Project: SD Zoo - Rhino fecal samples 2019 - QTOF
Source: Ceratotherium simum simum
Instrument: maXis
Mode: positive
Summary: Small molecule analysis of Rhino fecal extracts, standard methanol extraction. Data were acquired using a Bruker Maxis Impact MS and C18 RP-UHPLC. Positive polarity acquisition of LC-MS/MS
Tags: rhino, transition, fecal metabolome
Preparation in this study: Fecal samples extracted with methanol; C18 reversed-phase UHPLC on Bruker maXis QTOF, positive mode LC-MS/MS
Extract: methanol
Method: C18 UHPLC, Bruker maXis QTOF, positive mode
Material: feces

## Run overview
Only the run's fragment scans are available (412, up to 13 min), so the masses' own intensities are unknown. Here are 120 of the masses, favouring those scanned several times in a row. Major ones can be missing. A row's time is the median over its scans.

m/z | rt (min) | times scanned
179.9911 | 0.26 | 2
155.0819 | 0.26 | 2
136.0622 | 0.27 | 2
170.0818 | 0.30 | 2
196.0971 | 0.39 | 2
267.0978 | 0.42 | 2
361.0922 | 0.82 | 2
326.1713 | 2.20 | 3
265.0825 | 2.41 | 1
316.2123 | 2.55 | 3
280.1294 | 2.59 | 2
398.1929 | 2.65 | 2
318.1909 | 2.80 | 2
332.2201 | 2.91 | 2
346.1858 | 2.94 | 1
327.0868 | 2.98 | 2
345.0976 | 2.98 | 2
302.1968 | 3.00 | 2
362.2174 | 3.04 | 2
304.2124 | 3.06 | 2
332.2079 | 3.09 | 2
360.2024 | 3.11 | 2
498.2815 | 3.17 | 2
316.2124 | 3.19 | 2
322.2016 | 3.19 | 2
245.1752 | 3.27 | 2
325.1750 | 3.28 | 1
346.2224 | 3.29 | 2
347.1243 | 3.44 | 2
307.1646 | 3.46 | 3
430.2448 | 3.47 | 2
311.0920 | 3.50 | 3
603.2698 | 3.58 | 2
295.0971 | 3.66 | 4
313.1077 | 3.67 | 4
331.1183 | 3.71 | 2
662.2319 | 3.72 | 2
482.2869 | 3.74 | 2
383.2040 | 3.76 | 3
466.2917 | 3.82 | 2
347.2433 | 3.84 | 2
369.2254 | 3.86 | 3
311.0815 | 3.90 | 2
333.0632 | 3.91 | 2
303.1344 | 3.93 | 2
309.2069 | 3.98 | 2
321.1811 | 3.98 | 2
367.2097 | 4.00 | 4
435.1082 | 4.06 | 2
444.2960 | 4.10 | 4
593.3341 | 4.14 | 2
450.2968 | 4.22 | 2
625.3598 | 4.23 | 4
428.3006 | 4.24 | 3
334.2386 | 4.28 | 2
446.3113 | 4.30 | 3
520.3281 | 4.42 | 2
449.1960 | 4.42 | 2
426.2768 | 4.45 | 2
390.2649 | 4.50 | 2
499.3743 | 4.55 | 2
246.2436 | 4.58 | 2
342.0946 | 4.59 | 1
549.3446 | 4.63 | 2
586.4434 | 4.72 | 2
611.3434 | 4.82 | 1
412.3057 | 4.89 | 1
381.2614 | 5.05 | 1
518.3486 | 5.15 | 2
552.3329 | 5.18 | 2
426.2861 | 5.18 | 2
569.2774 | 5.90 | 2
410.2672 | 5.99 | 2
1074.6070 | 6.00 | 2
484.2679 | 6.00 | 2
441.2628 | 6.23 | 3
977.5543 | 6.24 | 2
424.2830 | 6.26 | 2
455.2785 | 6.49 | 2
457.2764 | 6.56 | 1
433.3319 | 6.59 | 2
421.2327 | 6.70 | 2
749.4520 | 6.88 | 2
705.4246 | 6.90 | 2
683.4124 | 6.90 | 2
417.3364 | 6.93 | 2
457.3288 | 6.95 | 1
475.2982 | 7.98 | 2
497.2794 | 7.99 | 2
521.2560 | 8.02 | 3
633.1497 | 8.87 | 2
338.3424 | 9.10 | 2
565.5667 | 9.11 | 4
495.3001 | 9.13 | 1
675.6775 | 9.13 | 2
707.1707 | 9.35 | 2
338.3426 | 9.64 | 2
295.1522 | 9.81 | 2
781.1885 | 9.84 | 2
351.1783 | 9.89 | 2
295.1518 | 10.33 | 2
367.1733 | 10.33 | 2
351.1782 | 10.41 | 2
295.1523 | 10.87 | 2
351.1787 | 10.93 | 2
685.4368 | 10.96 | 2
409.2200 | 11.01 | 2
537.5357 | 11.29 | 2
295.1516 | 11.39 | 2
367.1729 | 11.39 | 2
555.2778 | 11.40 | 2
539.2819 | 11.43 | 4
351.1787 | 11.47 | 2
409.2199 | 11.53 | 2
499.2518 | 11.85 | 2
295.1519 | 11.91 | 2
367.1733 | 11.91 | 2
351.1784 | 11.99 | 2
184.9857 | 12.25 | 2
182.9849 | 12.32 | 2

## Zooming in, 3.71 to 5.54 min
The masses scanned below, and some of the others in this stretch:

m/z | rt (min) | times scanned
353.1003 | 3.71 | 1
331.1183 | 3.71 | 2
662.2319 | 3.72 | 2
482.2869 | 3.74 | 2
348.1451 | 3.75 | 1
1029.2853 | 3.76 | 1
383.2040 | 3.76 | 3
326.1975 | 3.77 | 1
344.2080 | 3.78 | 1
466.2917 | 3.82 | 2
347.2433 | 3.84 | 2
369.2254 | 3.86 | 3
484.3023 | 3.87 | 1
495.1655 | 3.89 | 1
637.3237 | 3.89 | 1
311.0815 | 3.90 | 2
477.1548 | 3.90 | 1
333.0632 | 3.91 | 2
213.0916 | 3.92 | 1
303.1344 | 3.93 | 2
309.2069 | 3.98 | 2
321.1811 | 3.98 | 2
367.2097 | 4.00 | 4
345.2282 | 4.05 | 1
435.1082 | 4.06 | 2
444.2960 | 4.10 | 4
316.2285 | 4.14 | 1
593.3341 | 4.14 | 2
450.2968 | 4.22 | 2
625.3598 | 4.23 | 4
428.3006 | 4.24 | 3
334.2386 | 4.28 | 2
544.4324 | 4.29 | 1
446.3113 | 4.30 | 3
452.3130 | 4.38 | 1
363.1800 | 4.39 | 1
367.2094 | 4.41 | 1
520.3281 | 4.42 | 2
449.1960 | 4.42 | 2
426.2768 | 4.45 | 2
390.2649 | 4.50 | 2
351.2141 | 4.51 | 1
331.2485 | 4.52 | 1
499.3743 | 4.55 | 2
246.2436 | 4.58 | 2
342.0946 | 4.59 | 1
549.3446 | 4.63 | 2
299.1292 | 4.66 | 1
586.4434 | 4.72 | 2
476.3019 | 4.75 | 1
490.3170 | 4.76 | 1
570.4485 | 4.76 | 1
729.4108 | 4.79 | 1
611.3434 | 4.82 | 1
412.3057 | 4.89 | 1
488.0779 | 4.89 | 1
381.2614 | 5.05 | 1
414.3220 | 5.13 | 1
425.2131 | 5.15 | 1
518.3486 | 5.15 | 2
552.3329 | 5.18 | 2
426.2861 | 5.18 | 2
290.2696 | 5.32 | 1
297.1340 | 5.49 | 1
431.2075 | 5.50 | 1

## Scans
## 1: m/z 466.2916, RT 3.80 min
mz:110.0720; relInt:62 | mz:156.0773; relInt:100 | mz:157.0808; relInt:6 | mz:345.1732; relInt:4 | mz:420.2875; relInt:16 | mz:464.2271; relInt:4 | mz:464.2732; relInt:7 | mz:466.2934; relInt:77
Ion C24H40N3O6+, likely [M+H]+ of C24H39N3O6; structure open. Likely class: Carboxylic acids and derivatives.
Fragment ions: 466.2934 = C24H40N3O6+ precursor; 420.2875 = C23H38N3O4+ (CH2O2 lost); 156.0773 = C6H10N3O2+; 110.0720 = C5H8N3+

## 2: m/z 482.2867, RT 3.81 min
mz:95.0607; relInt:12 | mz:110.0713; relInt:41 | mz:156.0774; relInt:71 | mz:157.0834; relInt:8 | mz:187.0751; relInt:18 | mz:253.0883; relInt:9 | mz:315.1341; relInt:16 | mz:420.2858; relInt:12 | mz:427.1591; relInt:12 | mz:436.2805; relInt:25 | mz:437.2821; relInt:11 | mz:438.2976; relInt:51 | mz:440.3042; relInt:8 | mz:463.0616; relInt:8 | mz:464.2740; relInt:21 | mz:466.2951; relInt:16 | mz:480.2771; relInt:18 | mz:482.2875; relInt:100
Tentative composition C24H40N3O7+. This scan alone may not settle the call.
Fragment ions: 482.2875 = C24H40N3O7+ precursor; 464.2740 = C24H38N3O6+ (H2O lost); 438.2976 = C23H40N3O5+ (CO2 lost); 436.2805 = C23H38N3O5+ (CH2O2 lost); 420.2858 = C23H38N3O4+ (CH2O3 lost); 253.0883 = C16H13O3+; 187.0751 = C12H11O2+; 156.0774 = C6H10N3O2+; 110.0713 = C5H8N3+; 95.0607 = C5H7N2+

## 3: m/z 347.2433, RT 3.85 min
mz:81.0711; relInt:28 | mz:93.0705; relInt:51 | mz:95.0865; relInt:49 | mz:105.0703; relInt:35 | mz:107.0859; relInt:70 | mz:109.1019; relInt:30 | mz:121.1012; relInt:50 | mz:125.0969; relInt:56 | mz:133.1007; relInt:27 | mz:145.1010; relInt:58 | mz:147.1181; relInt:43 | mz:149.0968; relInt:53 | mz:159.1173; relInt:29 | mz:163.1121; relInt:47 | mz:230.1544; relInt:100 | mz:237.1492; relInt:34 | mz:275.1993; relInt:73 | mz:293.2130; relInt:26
Ion C18H35O6+, likely [M+H]+ of C18H34O6; structure open. Likely class: Fatty Acyls. This scan alone may not settle the call.
Fragment ions: 293.2130 = C18H29O3+ (3 H2O lost); 275.1993 = C18H27O2+; 163.1121 = C11H15O+; 159.1173 = C12H15+; 149.0968 = C10H13O+; 147.1181 = C11H15+; 145.1010 = C11H13+; 133.1007 = C10H13+; 125.0969 = C8H13O+; 121.1012 = C9H13+; 109.1019 = C8H13+; 107.0859 = C8H11+; 105.0703 = C8H9+; 95.0865 = C7H11+; 93.0705 = C7H9+; 81.0711 = C6H9+

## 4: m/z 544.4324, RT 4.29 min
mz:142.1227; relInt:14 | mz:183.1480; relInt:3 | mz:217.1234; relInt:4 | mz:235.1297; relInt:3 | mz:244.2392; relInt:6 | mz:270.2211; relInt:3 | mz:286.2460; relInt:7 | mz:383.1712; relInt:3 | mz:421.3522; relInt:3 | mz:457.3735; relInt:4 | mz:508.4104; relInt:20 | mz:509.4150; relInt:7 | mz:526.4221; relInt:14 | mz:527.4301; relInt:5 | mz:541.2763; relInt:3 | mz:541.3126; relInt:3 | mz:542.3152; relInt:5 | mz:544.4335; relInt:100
Losses from the precursor: H2O to 526.4221, 2 H2O to 508.4104. No formula scored well. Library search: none.

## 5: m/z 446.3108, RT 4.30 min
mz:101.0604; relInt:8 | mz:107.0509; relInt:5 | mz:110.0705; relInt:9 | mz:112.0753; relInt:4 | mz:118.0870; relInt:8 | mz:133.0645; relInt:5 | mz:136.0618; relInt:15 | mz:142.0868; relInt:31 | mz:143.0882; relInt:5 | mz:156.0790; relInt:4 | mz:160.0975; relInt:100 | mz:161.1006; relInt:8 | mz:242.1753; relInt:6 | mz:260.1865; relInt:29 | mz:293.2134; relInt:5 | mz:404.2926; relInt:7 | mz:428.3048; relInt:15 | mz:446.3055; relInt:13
Tentative composition C23H44NO7+. Another ion of the same compound would help confirm this.
Fragment ions: 428.3048 = C23H42NO6+ (H2O lost); 260.1865 = C13H26NO4+; 242.1753 = C13H24NO3+; 160.0975 = C7H14NO3+; 142.0868 = C7H12NO2+; 136.0618 = C4H10NO4+; 133.0645 = C9H9O+; 118.0870 = C5H12NO2+; 112.0753 = C6H10NO+; 101.0604 = C5H9O2+

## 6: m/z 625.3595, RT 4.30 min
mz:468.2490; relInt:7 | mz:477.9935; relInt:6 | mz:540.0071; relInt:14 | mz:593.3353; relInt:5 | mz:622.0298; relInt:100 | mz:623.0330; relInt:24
Tentative composition C34H49N4O7+. This scan alone may not settle the call. Much of the strong signal is not assigned to this ion.

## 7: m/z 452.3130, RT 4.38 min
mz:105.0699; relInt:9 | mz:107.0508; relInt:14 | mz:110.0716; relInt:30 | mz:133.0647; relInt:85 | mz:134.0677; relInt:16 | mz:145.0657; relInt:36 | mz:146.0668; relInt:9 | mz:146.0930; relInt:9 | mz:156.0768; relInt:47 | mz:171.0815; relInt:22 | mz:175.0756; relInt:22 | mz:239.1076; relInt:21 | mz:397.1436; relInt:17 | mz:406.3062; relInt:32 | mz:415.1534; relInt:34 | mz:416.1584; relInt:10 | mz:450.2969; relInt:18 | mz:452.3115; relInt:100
Tentative composition C24H42N3O5+. This scan alone may not settle the call.
Fragment ions: 452.3115 = C24H42N3O5+ precursor; 406.3062 = C23H40N3O3+ (CH2O2 lost); 239.1076 = C16H15O2+; 175.0756 = C11H11O2+; 171.0815 = C12H11O+; 156.0768 = C6H10N3O2+; 146.0930 = C5H12N3O2+; 145.0657 = C10H9O+; 133.0647 = C9H9O+; 110.0716 = C5H8N3+; 107.0508 = C7H7O+; 105.0699 = C8H9+

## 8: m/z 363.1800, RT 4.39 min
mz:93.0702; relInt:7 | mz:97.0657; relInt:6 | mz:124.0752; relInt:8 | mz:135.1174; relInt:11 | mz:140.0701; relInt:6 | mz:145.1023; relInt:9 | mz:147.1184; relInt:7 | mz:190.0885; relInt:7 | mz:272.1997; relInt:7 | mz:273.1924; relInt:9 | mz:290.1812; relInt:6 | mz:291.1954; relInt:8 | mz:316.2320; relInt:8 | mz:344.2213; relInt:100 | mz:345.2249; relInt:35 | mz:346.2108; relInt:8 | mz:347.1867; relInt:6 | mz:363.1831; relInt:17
Tentative composition C20H27O6+.

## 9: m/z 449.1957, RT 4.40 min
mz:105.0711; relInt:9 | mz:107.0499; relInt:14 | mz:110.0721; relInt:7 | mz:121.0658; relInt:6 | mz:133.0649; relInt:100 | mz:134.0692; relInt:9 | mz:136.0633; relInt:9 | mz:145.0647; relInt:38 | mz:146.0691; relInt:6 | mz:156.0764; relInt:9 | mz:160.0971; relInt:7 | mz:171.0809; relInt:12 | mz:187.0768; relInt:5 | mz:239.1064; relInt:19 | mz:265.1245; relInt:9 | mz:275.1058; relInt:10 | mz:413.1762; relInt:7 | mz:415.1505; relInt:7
Ion C27H29O6+, likely [M+H]+ of C27H28O6; structure open.
Fragment ions: 413.1762 = C27H25O4+ (2 H2O lost); 275.1058 = C19H15O2+; 265.1245 = C18H17O2+; 239.1064 = C16H15O2+; 187.0768 = C12H11O2+; 171.0809 = C12H11O+; 145.0647 = C10H9O+; 133.0649 = C9H9O+; 121.0658 = C8H9O+; 107.0499 = C7H7O+; 105.0711 = C8H9+

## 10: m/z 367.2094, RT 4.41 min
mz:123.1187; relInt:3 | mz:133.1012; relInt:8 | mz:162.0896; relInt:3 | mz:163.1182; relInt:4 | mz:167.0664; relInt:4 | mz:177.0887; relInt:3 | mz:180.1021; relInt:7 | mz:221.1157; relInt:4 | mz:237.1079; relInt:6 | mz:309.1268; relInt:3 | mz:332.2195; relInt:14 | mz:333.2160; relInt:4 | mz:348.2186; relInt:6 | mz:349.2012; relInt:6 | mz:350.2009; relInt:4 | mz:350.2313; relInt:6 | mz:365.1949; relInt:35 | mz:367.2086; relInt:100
Tentative composition C18H32NaO6+. This scan alone may not settle the call.

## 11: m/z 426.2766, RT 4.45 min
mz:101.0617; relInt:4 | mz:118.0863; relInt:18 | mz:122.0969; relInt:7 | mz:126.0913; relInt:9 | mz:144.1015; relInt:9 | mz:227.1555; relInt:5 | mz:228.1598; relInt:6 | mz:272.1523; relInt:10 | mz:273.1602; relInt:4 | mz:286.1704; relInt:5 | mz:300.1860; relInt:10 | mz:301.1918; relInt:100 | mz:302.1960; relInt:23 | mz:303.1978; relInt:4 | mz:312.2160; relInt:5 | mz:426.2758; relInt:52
Low-mass fragments fit 122.0969 C8H12N+, 118.0863 C5H12NO2+. No formula scored well. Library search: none.

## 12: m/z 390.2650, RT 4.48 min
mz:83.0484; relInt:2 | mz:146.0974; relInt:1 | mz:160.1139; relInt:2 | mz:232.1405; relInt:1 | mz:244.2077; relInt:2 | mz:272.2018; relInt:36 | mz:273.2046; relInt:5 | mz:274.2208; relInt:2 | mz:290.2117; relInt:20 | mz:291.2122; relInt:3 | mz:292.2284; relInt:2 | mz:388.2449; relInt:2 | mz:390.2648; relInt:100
Ion C23H36NO4+, likely [M+H]+ of C23H35NO4; structure open.
Fragment ions: 390.2648 = C23H36NO4+ precursor; 292.2284 = C18H30NO2+ (C5H6O2 lost); 290.2117 = C18H28NO2+; 272.2018 = C18H26NO+; 244.2077 = C17H26N+; 160.1139 = C11H14N+; 146.0974 = C10H12N+; 83.0484 = C5H7O+

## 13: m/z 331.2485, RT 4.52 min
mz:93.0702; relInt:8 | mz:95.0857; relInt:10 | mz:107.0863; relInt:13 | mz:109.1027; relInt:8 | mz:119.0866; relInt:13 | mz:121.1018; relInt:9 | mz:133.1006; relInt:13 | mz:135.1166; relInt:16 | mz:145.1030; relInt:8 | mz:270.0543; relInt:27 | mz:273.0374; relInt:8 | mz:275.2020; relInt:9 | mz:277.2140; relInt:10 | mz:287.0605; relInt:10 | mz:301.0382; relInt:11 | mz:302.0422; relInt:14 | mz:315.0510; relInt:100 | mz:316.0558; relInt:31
Tentative composition C18H35O5+. Much of the strong signal is not assigned to this ion.

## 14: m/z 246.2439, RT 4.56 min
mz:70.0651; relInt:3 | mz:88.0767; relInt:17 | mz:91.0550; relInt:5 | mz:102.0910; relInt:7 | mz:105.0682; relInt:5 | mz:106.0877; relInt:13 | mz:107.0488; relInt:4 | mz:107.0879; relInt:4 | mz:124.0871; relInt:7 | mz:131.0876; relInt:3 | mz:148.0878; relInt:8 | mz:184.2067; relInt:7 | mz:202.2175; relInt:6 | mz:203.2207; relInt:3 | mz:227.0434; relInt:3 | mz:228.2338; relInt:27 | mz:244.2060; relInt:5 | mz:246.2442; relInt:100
The ion is C14H32NO2+.
Fragment ions: 246.2442 = C14H32NO2+ precursor; 228.2338 = C14H30NO+ (H2O lost); 202.2175 = C12H28NO+ (C2H4O lost); 184.2067 = C12H26N+ (C2H6O2 lost); 106.0877 = C4H12NO2+; 102.0910 = C5H12NO+; 88.0767 = C4H10NO+; 70.0651 = C4H8N+

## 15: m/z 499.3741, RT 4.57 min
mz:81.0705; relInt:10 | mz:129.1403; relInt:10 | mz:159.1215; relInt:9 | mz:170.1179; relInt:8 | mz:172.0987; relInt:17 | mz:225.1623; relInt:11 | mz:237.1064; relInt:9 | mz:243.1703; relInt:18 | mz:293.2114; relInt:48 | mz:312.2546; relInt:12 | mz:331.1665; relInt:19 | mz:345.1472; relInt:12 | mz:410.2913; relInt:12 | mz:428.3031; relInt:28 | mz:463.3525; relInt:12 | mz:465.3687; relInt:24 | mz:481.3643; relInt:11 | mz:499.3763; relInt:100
Tentative composition C27H51N2O6+.
Fragment ions: 499.3763 = C27H51N2O6+ precursor; 481.3643 = C27H49N2O5+ (H2O lost); 463.3525 = C27H47N2O4+ (2 H2O lost); 428.3031 = C23H42NO6+ (C4H9N lost); 410.2913 = C23H40NO5+ (C4H11NO lost); 312.2546 = C18H34NO3+; 293.2114 = C18H29O3+; 243.1703 = C12H23N2O3+; 225.1623 = C12H21N2O2+; 172.0987 = C8H14NO3+; 170.1179 = C9H16NO2+; 129.1403 = C7H17N2+; 81.0705 = C6H9+

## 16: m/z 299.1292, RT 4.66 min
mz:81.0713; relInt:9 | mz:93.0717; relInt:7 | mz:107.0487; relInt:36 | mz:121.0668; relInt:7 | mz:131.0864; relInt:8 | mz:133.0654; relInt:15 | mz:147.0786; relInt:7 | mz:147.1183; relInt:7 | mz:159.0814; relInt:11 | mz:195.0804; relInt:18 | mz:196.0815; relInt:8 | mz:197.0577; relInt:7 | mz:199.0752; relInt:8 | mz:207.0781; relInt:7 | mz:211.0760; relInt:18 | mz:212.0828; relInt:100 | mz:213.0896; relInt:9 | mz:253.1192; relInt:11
Low-mass fragments fit 147.1183 C11H15+, 131.0864 C10H11+, 81.0713 C6H9+. No formula scored well. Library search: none.

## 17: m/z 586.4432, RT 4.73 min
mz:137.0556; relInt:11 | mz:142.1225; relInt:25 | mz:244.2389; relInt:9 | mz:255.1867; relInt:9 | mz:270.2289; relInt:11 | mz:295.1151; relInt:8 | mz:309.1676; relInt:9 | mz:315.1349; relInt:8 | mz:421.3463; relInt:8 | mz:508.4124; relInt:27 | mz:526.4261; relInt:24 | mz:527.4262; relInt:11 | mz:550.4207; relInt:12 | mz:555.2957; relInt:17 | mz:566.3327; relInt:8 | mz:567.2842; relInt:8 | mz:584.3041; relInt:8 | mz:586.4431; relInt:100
Losses from the precursor: 2 H2O to 550.4207, C2H4O2 to 526.4261. Tentative formulas, best first: C31H60N3O7+ 0.11. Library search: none.

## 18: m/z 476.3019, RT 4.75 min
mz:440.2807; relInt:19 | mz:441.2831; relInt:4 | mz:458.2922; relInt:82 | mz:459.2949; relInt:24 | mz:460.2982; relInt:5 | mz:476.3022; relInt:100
Ion C27H42NO6+, likely [M+H]+ of C27H41NO6; structure open.
Fragment ions: 458.2922 = C27H40NO5+ (H2O lost); 440.2807 = C27H38NO4+ (2 H2O lost)

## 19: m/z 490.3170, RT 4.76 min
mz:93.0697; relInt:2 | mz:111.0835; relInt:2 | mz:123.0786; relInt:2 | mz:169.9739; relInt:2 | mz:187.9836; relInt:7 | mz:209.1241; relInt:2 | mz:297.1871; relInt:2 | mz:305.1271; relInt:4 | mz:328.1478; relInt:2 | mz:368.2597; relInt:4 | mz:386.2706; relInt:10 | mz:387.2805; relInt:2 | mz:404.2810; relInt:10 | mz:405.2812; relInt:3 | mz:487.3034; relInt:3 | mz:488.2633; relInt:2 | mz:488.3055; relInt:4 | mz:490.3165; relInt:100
Tentative composition C28H44NO6+. This scan alone may not settle the call.
Fragment ions: 490.3165 = C28H44NO6+ precursor; 404.2810 = C24H38NO4+ (C4H6O2 lost); 386.2706 = C24H36NO3+; 368.2597 = C24H34NO2+; 297.1871 = C20H25O2+; 93.0697 = C7H9+

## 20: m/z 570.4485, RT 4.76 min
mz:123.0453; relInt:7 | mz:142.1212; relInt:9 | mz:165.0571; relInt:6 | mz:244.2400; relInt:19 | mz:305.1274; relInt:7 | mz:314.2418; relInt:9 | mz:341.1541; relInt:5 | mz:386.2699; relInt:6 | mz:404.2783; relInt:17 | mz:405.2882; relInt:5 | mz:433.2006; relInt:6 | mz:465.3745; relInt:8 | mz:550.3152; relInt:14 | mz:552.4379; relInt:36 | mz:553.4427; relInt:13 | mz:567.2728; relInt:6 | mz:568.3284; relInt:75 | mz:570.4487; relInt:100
Losses from the precursor: H2O to 552.4379. Low-mass fragments fit 123.0453 C7H7O2+. No formula scored well. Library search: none.

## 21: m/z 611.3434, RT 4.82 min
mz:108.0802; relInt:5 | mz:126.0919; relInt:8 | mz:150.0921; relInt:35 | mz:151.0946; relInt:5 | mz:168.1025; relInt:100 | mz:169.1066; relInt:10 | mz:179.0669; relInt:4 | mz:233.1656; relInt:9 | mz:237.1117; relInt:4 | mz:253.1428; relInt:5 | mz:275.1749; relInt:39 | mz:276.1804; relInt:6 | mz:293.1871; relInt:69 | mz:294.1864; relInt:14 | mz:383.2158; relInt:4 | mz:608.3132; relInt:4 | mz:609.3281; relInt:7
Ion C33H47N4O7+, likely [M+H]+ of C33H46N4O7; structure open. This scan alone may not settle the call.
Fragment ions: 294.1864 = C20H24NO+; 293.1871 = C16H25N2O3+; 275.1749 = C16H23N2O2+; 233.1656 = C14H21N2O+; 179.0669 = C5H11N2O5+; 168.1025 = C9H14NO2+; 150.0921 = C9H12NO+; 126.0919 = C7H12NO+; 108.0802 = C7H10N+

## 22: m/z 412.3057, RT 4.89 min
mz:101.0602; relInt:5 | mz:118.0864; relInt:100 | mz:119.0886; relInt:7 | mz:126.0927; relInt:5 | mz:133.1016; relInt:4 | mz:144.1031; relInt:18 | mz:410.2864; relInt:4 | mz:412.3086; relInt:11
Ion C23H42NO5+, likely [M+H]+ of C23H41NO5; structure open. This scan alone may not settle the call.
Fragment ions: 412.3086 = C23H42NO5+ precursor; 144.1031 = C7H14NO2+; 133.1016 = C10H13+; 126.0927 = C7H12NO+; 118.0864 = C5H12NO2+; 101.0602 = C5H9O2+

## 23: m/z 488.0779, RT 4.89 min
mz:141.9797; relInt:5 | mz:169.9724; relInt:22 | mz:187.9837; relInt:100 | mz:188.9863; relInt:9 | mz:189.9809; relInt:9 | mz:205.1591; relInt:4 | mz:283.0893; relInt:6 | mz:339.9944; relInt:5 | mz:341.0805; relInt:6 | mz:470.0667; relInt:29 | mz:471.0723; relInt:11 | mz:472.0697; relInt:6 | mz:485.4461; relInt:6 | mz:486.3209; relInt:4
Tentative composition C22H22N3O4S3+.
Fragment ions: 470.0667 = C22H20N3O3S3+ (H2O lost); 341.0805 = C18H17N2OS2+; 339.9944 = C17H10NOS3+; 283.0893 = C16H15N2OS+; 187.9837 = C6H6NO2S2+; 169.9724 = C6H4NOS2+; 141.9797 = C5H4NS2+

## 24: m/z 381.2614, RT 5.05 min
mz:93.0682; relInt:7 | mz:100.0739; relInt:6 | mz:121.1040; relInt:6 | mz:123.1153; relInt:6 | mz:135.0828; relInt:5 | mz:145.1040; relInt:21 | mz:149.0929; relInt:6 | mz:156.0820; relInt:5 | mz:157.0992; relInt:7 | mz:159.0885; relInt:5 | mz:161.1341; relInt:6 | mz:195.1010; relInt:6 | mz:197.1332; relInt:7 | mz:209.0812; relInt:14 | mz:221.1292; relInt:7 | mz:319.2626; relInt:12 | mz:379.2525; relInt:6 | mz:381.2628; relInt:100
Tentative composition C23H35F2O2+. This scan alone may not settle the call.

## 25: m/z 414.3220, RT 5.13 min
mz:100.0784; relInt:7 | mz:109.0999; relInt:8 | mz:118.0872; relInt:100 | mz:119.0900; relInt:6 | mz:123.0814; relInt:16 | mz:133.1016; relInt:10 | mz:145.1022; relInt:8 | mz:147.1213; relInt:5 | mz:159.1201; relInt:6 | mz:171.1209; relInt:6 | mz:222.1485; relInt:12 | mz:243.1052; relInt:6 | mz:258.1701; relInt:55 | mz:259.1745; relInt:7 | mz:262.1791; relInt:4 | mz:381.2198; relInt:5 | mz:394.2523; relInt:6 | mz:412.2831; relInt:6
The ion is C23H44NO5+. This scan alone may not settle the call.
Chance of each structure for C23H43NO5 [M+H]+: 18-[[(1S)-1-carboxybutyl]amino]-18-oxooctadecanoic acid, CCCC(NC(=O)CCCCCCCCCCCCCCCCC(=O)O)C(=O)O (13%); other (87%)
Fragment ions: 258.1701 = C13H24NO4+; 222.1485 = C13H20NO2+; 145.1022 = C11H13+; 133.1016 = C10H13+; 123.0814 = C8H11O+; 118.0872 = C5H12NO2+

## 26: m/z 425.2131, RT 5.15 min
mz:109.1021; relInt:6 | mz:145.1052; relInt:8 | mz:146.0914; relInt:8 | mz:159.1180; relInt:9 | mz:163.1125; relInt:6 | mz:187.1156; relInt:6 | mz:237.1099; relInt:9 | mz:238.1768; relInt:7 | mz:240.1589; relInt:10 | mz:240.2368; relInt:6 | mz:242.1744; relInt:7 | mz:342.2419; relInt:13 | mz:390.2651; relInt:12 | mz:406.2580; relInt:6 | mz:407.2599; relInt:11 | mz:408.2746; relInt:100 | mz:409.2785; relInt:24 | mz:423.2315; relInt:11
Low-mass fragments fit 159.1180 C12H15+, 109.1021 C8H13+. No formula scored well. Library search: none.

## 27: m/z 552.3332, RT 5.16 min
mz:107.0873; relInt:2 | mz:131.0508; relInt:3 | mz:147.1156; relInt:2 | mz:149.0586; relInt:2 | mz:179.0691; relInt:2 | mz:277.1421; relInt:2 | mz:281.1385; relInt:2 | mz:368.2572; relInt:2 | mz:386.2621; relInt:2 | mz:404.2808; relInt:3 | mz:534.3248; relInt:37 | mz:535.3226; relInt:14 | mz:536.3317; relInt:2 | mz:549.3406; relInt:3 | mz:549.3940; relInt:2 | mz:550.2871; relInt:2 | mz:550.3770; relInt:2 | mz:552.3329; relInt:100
Tentative composition C33H46NO6+. This scan alone may not settle the call.
Fragment ions: 552.3329 = C33H46NO6+ precursor; 534.3248 = C33H44NO5+ (H2O lost); 404.2808 = C24H38NO4+; 281.1385 = C15H21O5+; 277.1421 = C16H21O4+; 131.0508 = C9H7O+

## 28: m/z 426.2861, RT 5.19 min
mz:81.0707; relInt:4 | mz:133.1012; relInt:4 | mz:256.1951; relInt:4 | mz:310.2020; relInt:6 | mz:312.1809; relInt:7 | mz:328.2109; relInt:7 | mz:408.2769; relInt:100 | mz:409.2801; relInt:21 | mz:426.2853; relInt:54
Ion C23H40NO6+, likely [M+H]+ of C23H39NO6; structure open.
Fragment ions: 426.2853 = C23H40NO6+ precursor; 408.2769 = C23H38NO5+ (H2O lost); 328.2109 = C17H30NO5+ (C6H10O lost); 312.1809 = C16H26NO5+; 310.2020 = C17H28NO4+; 133.1012 = C10H13+; 81.0707 = C6H9+

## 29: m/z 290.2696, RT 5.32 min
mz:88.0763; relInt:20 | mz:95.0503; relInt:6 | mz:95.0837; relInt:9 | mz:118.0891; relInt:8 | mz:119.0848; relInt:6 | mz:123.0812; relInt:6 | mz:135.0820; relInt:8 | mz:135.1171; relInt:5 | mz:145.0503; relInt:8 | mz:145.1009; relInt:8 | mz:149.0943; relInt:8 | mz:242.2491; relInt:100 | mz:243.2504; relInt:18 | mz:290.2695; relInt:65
Ion C16H36NO3+, likely [M+H]+ of C16H35NO3; structure open.
Chance of each structure for C16H35NO3 [M+H]+: N,N-bis(2-hydroxyethyl)dodecan-1-amine oxide, CCCCCCCCCCCC[N+]([O-])(CCO)CCO (46%); other (54%)
Fragment ions: 290.2695 = C16H36NO3+ precursor; 242.2491 = C15H32NO+ (CH4O2 lost); 135.1171 = C10H15+; 123.0812 = C8H11O+; 119.0848 = C9H11+; 95.0503 = C6H7O+; 88.0763 = C4H10NO+

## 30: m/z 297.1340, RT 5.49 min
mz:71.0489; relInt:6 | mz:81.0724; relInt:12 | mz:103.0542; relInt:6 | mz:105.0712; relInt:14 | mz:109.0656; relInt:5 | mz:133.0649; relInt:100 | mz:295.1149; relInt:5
Ion C15H21O6+, likely [M+H]+ of C15H20O6; structure open. This scan alone may not settle the call.
Fragment ions: 133.0649 = C9H9O+; 109.0656 = C7H9O+; 105.0712 = C8H9+; 103.0542 = C8H7+; 71.0489 = C4H7O+

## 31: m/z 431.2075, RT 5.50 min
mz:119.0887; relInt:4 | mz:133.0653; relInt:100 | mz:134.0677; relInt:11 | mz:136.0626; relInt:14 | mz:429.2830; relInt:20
Tentative composition C24H31O7+. This scan alone may not settle the call.
Fragment ions: 133.0653 = C9H9O+

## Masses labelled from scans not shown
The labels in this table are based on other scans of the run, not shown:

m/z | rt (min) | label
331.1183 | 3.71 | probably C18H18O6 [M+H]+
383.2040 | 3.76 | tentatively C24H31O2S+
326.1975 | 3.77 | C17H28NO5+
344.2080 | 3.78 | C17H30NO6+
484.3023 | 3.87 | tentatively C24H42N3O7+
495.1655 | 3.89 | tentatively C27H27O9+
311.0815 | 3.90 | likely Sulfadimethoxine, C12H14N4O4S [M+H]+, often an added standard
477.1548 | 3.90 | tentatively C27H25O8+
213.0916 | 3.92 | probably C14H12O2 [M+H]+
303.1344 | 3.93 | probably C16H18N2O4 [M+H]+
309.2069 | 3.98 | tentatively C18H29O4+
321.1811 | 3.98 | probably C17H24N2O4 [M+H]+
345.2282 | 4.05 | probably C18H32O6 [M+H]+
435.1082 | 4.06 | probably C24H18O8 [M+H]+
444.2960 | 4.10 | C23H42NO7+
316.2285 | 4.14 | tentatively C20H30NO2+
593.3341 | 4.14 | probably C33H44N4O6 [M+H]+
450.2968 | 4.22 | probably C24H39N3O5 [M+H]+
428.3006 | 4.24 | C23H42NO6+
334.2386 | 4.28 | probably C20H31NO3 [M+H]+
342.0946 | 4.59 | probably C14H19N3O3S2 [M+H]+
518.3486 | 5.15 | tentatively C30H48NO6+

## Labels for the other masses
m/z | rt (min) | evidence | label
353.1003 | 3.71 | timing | probably [M+Na]+ of the molecule that gives 331.1183 (C18H18O6)
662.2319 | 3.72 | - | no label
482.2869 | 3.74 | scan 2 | tentatively C24H40N3O7+
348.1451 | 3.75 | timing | probably [M+NH4]+ of the molecule that gives 331.1183 (C18H18O6)
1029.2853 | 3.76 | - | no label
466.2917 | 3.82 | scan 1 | probably C24H39N3O6 [M+H]+
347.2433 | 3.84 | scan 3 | probably C18H34O6 [M+H]+
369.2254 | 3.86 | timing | probably [M+Na]+ of the molecule that gives 347.2433 (C18H34O6)
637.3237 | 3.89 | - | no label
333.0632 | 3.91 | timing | probably [M+Na]+ of the molecule that gives 311.0815 (likely Sulfadimethoxine), often an added standard
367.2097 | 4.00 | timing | probably [M+Na]+ of the molecule that gives 345.2282 (C18H32O6)
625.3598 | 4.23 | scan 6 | tentatively C34H49N4O7+ (the spectrum may be mixed)
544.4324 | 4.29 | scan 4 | no label
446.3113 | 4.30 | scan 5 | tentatively C23H44NO7+
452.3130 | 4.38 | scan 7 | tentatively C24H42N3O5+
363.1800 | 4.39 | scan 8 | tentatively C20H27O6+
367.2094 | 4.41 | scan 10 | tentatively C18H32NaO6+
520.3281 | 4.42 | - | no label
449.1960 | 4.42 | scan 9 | probably C27H28O6 [M+H]+
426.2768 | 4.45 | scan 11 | no label
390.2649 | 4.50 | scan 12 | probably C23H35NO4 [M+H]+
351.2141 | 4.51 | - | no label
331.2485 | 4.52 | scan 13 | tentatively C18H35O5+ (the spectrum may be mixed)
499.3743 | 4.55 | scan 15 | tentatively C27H51N2O6+
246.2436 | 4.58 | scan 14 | C14H32NO2+
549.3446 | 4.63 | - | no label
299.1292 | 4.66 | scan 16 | no label
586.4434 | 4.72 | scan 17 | no label
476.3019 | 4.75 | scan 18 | probably C27H41NO6 [M+H]+
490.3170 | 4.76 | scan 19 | tentatively C28H44NO6+
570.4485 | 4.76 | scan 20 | no label
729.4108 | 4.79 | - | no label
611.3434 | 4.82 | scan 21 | probably C33H46N4O7 [M+H]+
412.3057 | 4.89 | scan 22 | probably C23H41NO5 [M+H]+
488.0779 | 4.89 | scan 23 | tentatively C22H22N3O4S3+
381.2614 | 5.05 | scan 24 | tentatively C23H35F2O2+
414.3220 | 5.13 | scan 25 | probably C23H44NO5+
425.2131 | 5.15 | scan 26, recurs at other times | no label (perhaps background, or a peak's tail)
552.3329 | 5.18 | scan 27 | tentatively C33H46NO6+
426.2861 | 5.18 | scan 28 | probably C23H39NO6 [M+H]+
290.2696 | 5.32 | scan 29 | probably C16H35NO3 [M+H]+
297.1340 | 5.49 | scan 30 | probably C15H20O6 [M+H]+
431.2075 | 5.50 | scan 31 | tentatively C24H31O7+

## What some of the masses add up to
- At 3.71 min, 3 masses probably come from one molecule, C18H18O6: 331.1183 [M+H]+, 353.1003 [M+Na]+ and 348.1451 [M+NH4]+.
- At 3.84 min, 2 masses probably come from one molecule, C18H34O6: 347.2433 [M+H]+ and 369.2254 [M+Na]+.
- At 3.90 min, 2 masses probably come from one molecule, likely Sulfadimethoxine (C12H14N4O4S), often an added standard: 311.0815 [M+H]+ and 333.0632 [M+Na]+.
- At 4.05 min, 2 masses probably come from one molecule, C18H32O6: 345.2282 [M+H]+ and 367.2097 [M+Na]+.